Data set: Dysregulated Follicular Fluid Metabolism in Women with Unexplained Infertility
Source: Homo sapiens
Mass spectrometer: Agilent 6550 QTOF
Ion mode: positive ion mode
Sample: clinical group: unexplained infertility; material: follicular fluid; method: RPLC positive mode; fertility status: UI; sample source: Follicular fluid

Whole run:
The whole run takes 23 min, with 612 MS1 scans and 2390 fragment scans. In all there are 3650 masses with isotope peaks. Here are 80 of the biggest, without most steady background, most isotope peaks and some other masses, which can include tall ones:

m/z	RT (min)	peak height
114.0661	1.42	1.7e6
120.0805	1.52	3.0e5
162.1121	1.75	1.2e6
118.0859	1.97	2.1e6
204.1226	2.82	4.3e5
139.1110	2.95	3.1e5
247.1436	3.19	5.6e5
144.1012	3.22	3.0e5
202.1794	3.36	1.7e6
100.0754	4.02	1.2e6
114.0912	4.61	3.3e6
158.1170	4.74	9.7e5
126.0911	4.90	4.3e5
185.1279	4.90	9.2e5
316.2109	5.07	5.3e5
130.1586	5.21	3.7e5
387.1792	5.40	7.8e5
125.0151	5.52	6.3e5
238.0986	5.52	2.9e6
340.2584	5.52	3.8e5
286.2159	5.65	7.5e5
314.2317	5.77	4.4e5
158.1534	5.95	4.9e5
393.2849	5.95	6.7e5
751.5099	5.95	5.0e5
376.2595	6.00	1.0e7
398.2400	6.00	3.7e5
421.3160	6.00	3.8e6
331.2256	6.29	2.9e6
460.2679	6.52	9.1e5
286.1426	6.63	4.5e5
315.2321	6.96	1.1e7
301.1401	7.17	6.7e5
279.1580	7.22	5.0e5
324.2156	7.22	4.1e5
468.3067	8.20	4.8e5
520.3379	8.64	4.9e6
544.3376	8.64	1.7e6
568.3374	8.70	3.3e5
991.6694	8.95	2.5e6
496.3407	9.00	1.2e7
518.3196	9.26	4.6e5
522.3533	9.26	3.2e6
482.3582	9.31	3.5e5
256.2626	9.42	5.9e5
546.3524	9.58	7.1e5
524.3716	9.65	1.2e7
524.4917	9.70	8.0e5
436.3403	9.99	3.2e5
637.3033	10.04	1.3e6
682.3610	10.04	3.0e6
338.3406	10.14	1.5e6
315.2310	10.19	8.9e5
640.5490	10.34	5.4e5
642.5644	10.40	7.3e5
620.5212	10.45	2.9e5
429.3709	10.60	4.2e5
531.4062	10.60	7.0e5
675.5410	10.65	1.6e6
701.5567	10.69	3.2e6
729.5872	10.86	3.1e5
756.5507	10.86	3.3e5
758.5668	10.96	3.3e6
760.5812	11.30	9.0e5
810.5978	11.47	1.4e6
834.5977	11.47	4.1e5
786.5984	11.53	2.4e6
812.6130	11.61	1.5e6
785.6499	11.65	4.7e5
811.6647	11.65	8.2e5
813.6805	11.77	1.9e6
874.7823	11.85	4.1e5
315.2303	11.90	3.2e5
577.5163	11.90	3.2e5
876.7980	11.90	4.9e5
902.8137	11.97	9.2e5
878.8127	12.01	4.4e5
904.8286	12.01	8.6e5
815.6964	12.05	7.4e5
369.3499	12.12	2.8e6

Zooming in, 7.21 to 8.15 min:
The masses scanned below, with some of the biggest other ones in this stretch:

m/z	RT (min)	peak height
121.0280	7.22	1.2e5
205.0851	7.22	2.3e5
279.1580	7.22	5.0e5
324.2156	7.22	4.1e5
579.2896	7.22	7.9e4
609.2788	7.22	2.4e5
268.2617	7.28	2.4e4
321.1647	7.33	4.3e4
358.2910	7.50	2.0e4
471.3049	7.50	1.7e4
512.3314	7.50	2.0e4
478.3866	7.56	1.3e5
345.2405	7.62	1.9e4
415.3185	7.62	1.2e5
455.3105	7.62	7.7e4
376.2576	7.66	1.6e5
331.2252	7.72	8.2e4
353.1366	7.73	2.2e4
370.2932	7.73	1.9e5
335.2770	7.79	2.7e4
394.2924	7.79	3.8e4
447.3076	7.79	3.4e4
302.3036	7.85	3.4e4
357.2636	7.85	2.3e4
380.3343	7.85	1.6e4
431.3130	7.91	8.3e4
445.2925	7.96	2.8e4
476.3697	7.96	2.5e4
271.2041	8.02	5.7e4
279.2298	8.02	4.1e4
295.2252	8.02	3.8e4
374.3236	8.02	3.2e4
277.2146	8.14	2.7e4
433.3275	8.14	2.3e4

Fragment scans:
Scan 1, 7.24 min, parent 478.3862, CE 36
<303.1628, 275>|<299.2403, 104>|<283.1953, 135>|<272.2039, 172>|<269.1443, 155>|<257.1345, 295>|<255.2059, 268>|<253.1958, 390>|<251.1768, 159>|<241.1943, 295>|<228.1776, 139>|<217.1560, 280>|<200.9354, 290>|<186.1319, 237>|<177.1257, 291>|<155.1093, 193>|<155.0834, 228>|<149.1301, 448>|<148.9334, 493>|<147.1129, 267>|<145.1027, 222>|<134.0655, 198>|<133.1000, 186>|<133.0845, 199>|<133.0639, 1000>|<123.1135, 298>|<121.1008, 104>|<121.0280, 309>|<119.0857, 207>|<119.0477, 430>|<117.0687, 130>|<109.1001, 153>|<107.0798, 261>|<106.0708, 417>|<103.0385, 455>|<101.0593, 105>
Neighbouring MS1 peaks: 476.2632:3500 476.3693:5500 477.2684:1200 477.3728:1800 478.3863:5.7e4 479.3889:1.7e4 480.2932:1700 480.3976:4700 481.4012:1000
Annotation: Tentative composition C29H52NO4+. Some main peaks are unassigned, so the spectrum may be mixed.

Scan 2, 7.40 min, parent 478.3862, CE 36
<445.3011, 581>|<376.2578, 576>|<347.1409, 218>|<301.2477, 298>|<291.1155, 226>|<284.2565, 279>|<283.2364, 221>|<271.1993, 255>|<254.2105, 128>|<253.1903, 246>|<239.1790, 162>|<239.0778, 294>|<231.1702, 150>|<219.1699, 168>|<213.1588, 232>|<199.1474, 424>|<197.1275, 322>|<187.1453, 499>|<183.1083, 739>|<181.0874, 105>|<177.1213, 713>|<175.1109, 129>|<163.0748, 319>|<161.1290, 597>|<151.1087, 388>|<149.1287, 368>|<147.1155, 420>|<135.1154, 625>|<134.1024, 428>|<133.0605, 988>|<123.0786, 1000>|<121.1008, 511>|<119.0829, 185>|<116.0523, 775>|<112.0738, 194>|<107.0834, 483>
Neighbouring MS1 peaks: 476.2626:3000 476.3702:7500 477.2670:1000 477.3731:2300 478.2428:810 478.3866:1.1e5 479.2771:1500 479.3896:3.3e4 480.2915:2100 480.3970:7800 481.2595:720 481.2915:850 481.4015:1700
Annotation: Tentative composition C29H52NO4+. Some main peaks are unassigned, so the spectrum may be mixed.

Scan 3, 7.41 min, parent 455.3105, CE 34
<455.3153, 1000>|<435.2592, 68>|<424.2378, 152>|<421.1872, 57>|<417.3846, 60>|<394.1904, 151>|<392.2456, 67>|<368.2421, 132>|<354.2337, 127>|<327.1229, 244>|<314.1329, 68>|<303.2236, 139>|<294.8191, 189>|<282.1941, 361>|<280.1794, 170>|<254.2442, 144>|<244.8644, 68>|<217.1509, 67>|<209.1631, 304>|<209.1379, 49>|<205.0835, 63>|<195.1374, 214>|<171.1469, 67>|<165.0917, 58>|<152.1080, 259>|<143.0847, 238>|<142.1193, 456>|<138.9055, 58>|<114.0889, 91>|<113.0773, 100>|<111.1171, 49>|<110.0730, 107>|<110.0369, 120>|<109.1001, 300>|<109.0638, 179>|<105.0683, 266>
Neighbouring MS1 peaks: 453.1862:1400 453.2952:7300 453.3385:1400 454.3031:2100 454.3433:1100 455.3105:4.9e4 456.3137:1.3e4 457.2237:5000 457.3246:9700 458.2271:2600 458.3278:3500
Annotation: Low-mass fragments fit 143.0847 C11H11+, 109.1001 C8H13+. No formula scored well. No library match.

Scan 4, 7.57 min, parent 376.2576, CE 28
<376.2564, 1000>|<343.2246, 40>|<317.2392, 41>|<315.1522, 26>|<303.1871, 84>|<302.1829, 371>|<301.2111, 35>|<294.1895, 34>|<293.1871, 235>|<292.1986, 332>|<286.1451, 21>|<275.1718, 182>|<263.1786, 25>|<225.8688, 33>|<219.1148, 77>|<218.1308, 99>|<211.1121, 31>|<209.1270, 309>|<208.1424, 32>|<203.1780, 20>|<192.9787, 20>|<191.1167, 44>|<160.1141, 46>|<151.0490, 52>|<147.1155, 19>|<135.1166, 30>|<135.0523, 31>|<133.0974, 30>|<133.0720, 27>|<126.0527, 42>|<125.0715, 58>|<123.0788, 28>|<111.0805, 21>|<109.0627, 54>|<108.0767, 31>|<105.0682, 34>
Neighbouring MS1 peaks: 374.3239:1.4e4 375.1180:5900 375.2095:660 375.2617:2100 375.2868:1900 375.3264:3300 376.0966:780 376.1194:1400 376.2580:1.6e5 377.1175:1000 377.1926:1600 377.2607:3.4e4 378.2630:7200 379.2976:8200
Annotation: Tentative composition C21H34N3O3+. This scan alone may not settle the call.

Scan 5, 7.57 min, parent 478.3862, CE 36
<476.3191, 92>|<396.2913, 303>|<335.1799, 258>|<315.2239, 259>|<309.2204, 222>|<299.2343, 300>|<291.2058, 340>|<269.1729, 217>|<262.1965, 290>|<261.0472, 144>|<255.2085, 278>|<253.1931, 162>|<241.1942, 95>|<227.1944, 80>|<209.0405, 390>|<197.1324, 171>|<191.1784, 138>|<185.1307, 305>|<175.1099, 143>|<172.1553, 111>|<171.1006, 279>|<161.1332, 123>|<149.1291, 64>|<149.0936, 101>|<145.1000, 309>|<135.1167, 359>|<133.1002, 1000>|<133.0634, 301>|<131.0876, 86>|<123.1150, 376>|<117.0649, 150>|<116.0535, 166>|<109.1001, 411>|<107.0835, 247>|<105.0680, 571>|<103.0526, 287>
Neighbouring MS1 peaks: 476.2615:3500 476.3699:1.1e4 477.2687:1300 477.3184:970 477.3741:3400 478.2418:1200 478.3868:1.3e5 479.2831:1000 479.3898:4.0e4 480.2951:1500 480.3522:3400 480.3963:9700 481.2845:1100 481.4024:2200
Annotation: Tentative composition C29H52NO4+.

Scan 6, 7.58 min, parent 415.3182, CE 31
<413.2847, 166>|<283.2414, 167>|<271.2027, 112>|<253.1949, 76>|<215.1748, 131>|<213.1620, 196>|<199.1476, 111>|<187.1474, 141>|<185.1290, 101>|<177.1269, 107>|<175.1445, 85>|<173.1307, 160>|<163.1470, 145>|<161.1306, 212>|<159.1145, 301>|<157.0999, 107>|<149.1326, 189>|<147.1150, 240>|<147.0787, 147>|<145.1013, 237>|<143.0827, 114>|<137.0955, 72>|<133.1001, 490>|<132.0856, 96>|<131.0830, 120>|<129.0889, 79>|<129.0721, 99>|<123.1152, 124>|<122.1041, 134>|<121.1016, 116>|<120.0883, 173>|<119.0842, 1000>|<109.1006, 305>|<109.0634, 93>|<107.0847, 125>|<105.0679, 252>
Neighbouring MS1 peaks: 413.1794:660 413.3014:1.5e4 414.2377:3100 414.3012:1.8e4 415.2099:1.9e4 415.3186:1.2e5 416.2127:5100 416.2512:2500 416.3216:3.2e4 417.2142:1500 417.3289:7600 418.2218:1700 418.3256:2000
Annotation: The ion is C27H43O3+. This scan alone may not settle the call.
Annotated peaks: m/z 283.2414 C21H31+; m/z 213.1620 C16H21+; m/z 199.1476 C15H19+; m/z 187.1474 C14H19+; m/z 177.1269 C12H17O+; m/z 173.1307 C13H17+; m/z 163.1470 C12H19+; m/z 161.1306 C12H17+; m/z 157.0999 C12H13+; m/z 149.1326 C11H17+; m/z 147.1150 C11H15+; m/z 147.0787 C10H11O+; m/z 145.1013 C11H13+; m/z 137.0955 C9H13O+; m/z 133.1001 C10H13+; m/z 123.1152 C9H15+; m/z 119.0842 C9H11+; m/z 109.1006 C8H13+; m/z 109.0634 C7H9O+; m/z 107.0847 C8H11+

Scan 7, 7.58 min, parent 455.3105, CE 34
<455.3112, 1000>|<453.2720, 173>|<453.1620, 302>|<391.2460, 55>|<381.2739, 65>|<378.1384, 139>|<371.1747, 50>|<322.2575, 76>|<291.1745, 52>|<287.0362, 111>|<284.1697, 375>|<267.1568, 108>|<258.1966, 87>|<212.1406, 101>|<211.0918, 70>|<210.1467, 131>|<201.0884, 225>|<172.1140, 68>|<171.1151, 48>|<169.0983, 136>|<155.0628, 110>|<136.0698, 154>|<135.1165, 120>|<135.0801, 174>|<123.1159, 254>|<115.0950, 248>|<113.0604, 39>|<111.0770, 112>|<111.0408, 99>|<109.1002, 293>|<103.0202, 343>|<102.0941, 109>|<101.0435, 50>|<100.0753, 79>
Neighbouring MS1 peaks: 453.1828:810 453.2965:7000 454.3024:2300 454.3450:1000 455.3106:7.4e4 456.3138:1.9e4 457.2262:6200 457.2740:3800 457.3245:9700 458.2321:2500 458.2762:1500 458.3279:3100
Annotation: Low-mass fragments fit 171.1151 C13H15+, 135.1165 C10H15+, 135.0801 C9H11O+, 123.1159 C9H15+, 109.1002 C8H13+, 100.0753 C5H10NO+. No formula scored well. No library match.

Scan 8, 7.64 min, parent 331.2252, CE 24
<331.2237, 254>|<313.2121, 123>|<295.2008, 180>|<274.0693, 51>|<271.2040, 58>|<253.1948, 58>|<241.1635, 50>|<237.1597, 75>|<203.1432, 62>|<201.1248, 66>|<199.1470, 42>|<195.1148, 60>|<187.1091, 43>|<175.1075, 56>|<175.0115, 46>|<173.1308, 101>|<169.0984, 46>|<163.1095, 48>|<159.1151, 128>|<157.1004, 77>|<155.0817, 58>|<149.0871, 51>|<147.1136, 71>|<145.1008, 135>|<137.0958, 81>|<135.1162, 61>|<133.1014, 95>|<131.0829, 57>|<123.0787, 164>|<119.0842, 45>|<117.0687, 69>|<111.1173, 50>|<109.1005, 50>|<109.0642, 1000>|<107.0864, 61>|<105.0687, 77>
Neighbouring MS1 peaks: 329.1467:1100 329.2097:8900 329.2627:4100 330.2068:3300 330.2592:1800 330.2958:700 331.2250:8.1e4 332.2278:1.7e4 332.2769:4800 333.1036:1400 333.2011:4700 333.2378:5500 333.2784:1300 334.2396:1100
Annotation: Tentatively hydroxyprogesterone, CC(=O)C1(O)CCC2C3CCC4=CC(=O)CCC4(C)C3CCC21C (C21H30O3, [M+H]+). Class: Steroids and steroid derivatives.
Annotated peaks: m/z 331.2237 C21H31O3+ (precursor); m/z 271.2040 C19H27O+ (C2H4O2 lost); m/z 253.1948 C19H25+ (C2H6O3 lost); m/z 199.1470 C15H19+; m/z 173.1308 C13H17+; m/z 159.1151 C12H15+; m/z 157.1004 C12H13+; m/z 145.1008 C11H13+; m/z 137.0958 C9H13O+; m/z 135.1162 C10H15+; m/z 133.1014 C10H13+; m/z 119.0842 C9H11+; m/z 117.0687 C9H9+; m/z 109.1005 C8H13+; m/z 109.0642 C7H9O+; m/z 105.0687 C8H9+
Possible structures for C21H30O3 [M+H]+ (probability): 54% hydroxyprogesterone, CC(=O)C1(O)CCC2C3CCC4=CC(=O)CCC4(C)C3CCC21C; 11% 16alpha-hydroxyprogesterone, CC(=O)C1C(O)CC2C3CCC4=CC(=O)CCC4(C)C3CCC21C; 5% CC(=O)C1CCC2(O)C3CCC4=CC(=O)CCC4(C)C3CCC12C; 5% CC(=O)C1(O)CC(C)C2C3CCC4=CC(=O)CCC4C3CCC21C; 3% 15beta-Hydroxyprogesterone, CC(=O)C1CC(O)C2C3CCC4=CC(=O)CCC4(C)C3CCC12C; 22% not listed

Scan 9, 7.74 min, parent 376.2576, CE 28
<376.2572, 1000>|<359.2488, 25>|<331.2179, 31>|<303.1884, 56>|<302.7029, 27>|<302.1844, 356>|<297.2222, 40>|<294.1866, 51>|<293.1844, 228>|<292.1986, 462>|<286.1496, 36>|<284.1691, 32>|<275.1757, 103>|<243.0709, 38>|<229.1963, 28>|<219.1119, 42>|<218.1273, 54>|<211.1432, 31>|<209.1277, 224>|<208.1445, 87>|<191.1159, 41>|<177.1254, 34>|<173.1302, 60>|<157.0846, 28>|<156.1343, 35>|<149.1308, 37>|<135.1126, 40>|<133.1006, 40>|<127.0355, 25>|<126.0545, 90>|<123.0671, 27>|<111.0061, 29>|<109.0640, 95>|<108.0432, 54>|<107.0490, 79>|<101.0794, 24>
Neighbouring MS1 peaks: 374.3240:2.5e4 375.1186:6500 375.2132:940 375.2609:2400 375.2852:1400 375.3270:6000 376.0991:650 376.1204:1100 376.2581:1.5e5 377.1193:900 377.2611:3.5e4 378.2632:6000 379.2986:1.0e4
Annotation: Likely formula C21H33N3O3 ([M+H]+, ion C21H34N3O3+).
Annotated peaks: m/z 376.2572 C21H34N3O3+ (precursor); m/z 302.1844 C17H24N3O2+ (C4H10O lost); m/z 293.1844 C16H25N2O3+ (C5H9N lost); m/z 219.1119 C12H15N2O2+; m/z 218.1273 C12H16N3O+; m/z 211.1432 C11H19N2O2+; m/z 209.1277 C11H17N2O2+; m/z 208.1445 C13H20O2+•; m/z 191.1159 C11H15N2O+; m/z 157.0846 C8H13O3+; m/z 149.1308 C11H17+; m/z 135.1126 C5H15N2O2+; m/z 133.1006 C10H13+; m/z 126.0545 C6H8NO2+; m/z 109.0640 C7H9O+; m/z 108.0432 C6H6NO+; m/z 107.0490 C7H7O+
Possible structures for C21H33N3O3 [M+H]+ (probability): 40% CC(C)(C)C(=O)Nc1cc(NC(=O)C(C)(C)C)cc(NC(=O)C(C)(C)C)c1; 4% N-tert-butyl-3,5-bis(3-methylbutanoylamino)benzamide, CC(C)CC(=O)Nc1cc(NC(=O)CC(C)C)cc(C(=O)NC(C)(C)C)c1; 56% not listed

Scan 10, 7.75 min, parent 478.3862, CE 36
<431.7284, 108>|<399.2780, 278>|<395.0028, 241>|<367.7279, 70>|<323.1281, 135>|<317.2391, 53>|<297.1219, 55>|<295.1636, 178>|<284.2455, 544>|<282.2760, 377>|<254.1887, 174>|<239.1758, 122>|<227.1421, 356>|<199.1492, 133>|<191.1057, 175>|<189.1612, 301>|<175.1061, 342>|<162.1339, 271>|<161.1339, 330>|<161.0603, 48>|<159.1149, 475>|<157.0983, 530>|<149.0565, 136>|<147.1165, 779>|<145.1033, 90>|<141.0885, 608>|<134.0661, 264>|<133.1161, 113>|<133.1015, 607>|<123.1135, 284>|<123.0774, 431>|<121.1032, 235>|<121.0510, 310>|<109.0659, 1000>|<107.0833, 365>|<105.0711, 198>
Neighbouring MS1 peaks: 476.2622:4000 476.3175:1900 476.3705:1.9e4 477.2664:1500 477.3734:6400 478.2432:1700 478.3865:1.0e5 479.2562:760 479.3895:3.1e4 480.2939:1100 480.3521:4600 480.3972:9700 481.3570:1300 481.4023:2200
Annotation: Tentative composition C29H52NO4+. This scan alone may not settle the call. Some main peaks are unassigned, so the spectrum may be mixed.

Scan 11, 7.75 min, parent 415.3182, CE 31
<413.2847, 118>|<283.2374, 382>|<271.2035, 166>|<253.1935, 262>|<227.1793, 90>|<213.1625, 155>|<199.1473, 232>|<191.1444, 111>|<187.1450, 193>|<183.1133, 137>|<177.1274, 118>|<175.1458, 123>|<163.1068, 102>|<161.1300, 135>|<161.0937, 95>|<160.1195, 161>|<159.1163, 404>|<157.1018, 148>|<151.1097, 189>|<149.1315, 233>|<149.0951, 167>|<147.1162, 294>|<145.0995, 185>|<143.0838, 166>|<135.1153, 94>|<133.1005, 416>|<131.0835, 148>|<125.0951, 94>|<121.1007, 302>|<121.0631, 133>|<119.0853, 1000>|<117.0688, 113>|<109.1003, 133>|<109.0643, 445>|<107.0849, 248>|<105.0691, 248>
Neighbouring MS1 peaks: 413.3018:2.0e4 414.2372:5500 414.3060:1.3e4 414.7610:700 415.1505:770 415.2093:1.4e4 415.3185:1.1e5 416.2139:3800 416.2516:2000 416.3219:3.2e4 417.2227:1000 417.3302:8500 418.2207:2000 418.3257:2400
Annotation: Likely formula C27H42O3 ([M+H]+, ion C27H43O3+). Class: Steroids and steroid derivatives.
Annotated peaks: m/z 271.2035 C19H27O+; m/z 253.1935 C19H25+; m/z 213.1625 C16H21+; m/z 199.1473 C15H19+; m/z 159.1163 C12H15+; m/z 149.1315 C11H17+; m/z 149.0951 C10H13O+; m/z 147.1162 C11H15+; m/z 145.0995 C11H13+; m/z 143.0838 C11H11+; m/z 135.1153 C10H15+; m/z 133.1005 C10H13+; m/z 125.0951 C8H13O+; m/z 121.1007 C9H13+; m/z 121.0631 C8H9O+; m/z 119.0853 C9H11+; m/z 117.0688 C9H9+; m/z 109.1003 C8H13+; m/z 109.0643 C7H9O+; m/z 107.0849 C8H11+; m/z 105.0691 C8H9+

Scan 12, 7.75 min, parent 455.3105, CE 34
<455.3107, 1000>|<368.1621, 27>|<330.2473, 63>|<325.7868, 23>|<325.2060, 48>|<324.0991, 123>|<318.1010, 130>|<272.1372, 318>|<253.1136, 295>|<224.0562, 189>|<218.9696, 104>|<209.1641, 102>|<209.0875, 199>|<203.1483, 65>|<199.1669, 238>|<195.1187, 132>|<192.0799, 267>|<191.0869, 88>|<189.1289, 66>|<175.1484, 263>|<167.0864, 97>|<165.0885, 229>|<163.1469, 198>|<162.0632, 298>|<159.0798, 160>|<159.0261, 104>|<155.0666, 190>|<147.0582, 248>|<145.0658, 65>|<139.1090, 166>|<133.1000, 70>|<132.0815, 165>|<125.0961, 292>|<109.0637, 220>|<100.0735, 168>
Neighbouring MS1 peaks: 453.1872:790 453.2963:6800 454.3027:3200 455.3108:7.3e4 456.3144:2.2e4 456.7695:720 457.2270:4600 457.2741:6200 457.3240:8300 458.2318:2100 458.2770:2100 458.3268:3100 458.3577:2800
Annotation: Low-mass fragments fit 163.1469 C12H19+, 133.1000 C10H13+, 125.0961 C8H13O+. No formula scored well. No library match.

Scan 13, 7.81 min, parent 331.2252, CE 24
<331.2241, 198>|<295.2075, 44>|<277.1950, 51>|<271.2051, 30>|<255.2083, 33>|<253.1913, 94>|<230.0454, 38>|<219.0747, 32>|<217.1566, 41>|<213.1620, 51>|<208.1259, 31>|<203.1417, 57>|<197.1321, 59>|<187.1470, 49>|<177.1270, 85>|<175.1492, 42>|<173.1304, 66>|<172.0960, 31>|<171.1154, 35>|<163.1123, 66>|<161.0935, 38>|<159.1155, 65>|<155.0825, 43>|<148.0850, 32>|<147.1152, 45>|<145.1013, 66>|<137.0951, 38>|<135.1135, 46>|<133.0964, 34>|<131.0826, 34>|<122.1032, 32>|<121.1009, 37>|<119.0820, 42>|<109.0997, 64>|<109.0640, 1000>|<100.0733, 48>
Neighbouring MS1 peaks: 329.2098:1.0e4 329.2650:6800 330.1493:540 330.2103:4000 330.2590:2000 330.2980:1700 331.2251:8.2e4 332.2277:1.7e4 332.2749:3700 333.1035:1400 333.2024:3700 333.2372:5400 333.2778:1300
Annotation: The ion is C21H31O3+. Class: Steroids and steroid derivatives. This scan alone may not settle the call.
Annotated peaks: m/z 331.2241 C21H31O3+ (precursor); m/z 217.1566 C15H21O+; m/z 213.1620 C16H21+; m/z 203.1417 C14H19O+; m/z 197.1321 C15H17+; m/z 187.1470 C14H19+; m/z 177.1270 C12H17O+; m/z 159.1155 C12H15+; m/z 147.1152 C11H15+; m/z 145.1013 C11H13+; m/z 109.0997 C8H13+; m/z 109.0640 C7H9O+
Possible structures for C21H30O3 [M+H]+ (probability): 14% hydroxyprogesterone, CC(=O)C1(O)CCC2C3CCC4=CC(=O)CCC4(C)C3CCC21C; 10% 16alpha-hydroxyprogesterone, CC(=O)C1C(O)CC2C3CCC4=CC(=O)CCC4(C)C3CCC21C; 3% COC(=O)C1CCC2C3CCC4=CC(=O)CCC4(C)C3CCC12C; 73% not listed

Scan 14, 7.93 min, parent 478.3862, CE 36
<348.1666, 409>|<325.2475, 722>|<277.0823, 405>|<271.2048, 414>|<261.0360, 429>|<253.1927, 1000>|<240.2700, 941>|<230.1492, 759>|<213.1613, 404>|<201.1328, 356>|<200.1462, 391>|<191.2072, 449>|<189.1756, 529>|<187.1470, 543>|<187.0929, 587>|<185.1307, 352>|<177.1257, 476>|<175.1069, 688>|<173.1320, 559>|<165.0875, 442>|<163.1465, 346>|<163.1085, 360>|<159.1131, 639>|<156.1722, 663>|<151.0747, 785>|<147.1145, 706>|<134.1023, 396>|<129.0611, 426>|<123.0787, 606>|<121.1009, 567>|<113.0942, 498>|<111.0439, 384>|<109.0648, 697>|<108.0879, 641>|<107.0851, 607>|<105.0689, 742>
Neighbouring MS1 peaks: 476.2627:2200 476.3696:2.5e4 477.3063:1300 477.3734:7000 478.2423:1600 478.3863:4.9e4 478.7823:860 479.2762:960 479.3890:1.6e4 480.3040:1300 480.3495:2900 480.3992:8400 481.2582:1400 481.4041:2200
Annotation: Tentative composition C29H52NO4+. Some main peaks are unassigned, so the spectrum may be mixed.

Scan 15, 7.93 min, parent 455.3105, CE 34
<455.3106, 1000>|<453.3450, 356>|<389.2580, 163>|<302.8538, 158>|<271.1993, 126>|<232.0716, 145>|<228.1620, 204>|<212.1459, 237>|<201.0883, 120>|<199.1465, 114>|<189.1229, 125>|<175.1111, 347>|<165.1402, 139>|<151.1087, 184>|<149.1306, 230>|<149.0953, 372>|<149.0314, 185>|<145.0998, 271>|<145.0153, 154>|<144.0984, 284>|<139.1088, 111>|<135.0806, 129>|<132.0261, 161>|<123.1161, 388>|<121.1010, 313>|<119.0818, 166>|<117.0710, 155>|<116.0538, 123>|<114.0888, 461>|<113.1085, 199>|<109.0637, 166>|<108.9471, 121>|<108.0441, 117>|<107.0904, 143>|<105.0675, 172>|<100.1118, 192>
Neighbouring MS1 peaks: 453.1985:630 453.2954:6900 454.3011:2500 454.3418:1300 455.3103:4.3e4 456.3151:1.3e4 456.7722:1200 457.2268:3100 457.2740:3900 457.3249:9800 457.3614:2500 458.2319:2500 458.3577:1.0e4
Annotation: Low-mass fragments fit 149.0953 C10H13O+, 145.0998 C11H13+, 123.1161 C9H15+, 121.1010 C9H13+, 108.0441 C6H6NO+, 100.1118 C6H14N+. No formula scored well. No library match.

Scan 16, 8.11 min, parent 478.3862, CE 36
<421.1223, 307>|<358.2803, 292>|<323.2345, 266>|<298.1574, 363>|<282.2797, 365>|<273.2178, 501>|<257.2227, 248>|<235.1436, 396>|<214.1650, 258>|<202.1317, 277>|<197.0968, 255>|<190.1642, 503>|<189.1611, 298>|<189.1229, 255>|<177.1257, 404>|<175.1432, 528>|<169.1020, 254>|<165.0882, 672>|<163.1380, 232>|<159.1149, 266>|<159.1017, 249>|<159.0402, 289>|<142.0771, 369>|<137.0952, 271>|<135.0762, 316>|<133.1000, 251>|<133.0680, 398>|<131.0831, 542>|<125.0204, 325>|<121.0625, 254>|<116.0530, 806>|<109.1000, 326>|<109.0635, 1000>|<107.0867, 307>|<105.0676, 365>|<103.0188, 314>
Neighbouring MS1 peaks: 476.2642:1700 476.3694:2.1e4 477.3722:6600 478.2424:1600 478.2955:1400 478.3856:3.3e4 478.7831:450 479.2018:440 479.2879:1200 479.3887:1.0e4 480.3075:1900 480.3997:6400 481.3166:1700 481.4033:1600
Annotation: Tentative composition C29H52NO4+. Some main peaks are unassigned, so the spectrum may be mixed.

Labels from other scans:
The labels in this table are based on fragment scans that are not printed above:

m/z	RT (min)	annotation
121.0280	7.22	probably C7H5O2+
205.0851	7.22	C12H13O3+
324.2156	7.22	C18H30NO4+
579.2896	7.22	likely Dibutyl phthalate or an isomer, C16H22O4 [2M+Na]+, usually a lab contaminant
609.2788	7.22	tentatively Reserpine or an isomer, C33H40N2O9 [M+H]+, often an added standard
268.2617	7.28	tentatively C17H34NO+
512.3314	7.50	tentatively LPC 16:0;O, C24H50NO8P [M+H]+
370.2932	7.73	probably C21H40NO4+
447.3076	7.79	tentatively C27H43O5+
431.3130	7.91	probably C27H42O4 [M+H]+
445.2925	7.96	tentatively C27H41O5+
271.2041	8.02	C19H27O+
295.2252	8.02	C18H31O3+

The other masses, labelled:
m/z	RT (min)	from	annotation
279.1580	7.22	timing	probably [M+H]+ of the molecule that gives 579.2896 (likely Dibutyl phthalate or an isomer), usually a lab contaminant
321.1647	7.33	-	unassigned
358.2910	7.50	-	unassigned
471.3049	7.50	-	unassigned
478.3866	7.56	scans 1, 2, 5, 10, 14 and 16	tentatively C29H52NO4+ (the spectrum may be mixed)
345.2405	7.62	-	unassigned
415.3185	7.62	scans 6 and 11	probably C27H42O3 [M+H]+
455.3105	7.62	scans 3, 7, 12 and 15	unassigned
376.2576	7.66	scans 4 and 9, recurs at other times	probably C21H33N3O3 [M+H]+ (perhaps background, or a peak's tail)
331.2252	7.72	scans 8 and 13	tentatively hydroxyprogesterone, C21H30O3 [M+H]+
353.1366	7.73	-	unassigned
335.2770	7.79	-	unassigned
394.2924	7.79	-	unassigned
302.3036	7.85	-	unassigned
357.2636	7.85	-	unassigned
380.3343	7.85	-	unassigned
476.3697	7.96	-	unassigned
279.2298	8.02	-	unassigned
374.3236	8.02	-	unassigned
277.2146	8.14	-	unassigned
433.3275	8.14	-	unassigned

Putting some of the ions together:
- At 7.22 min, 2 masses probably come from one molecule, likely Dibutyl phthalate or an isomer (C16H22O4), usually a lab contaminant: 579.2896 [2M+Na]+ and 279.1580 [M+H]+.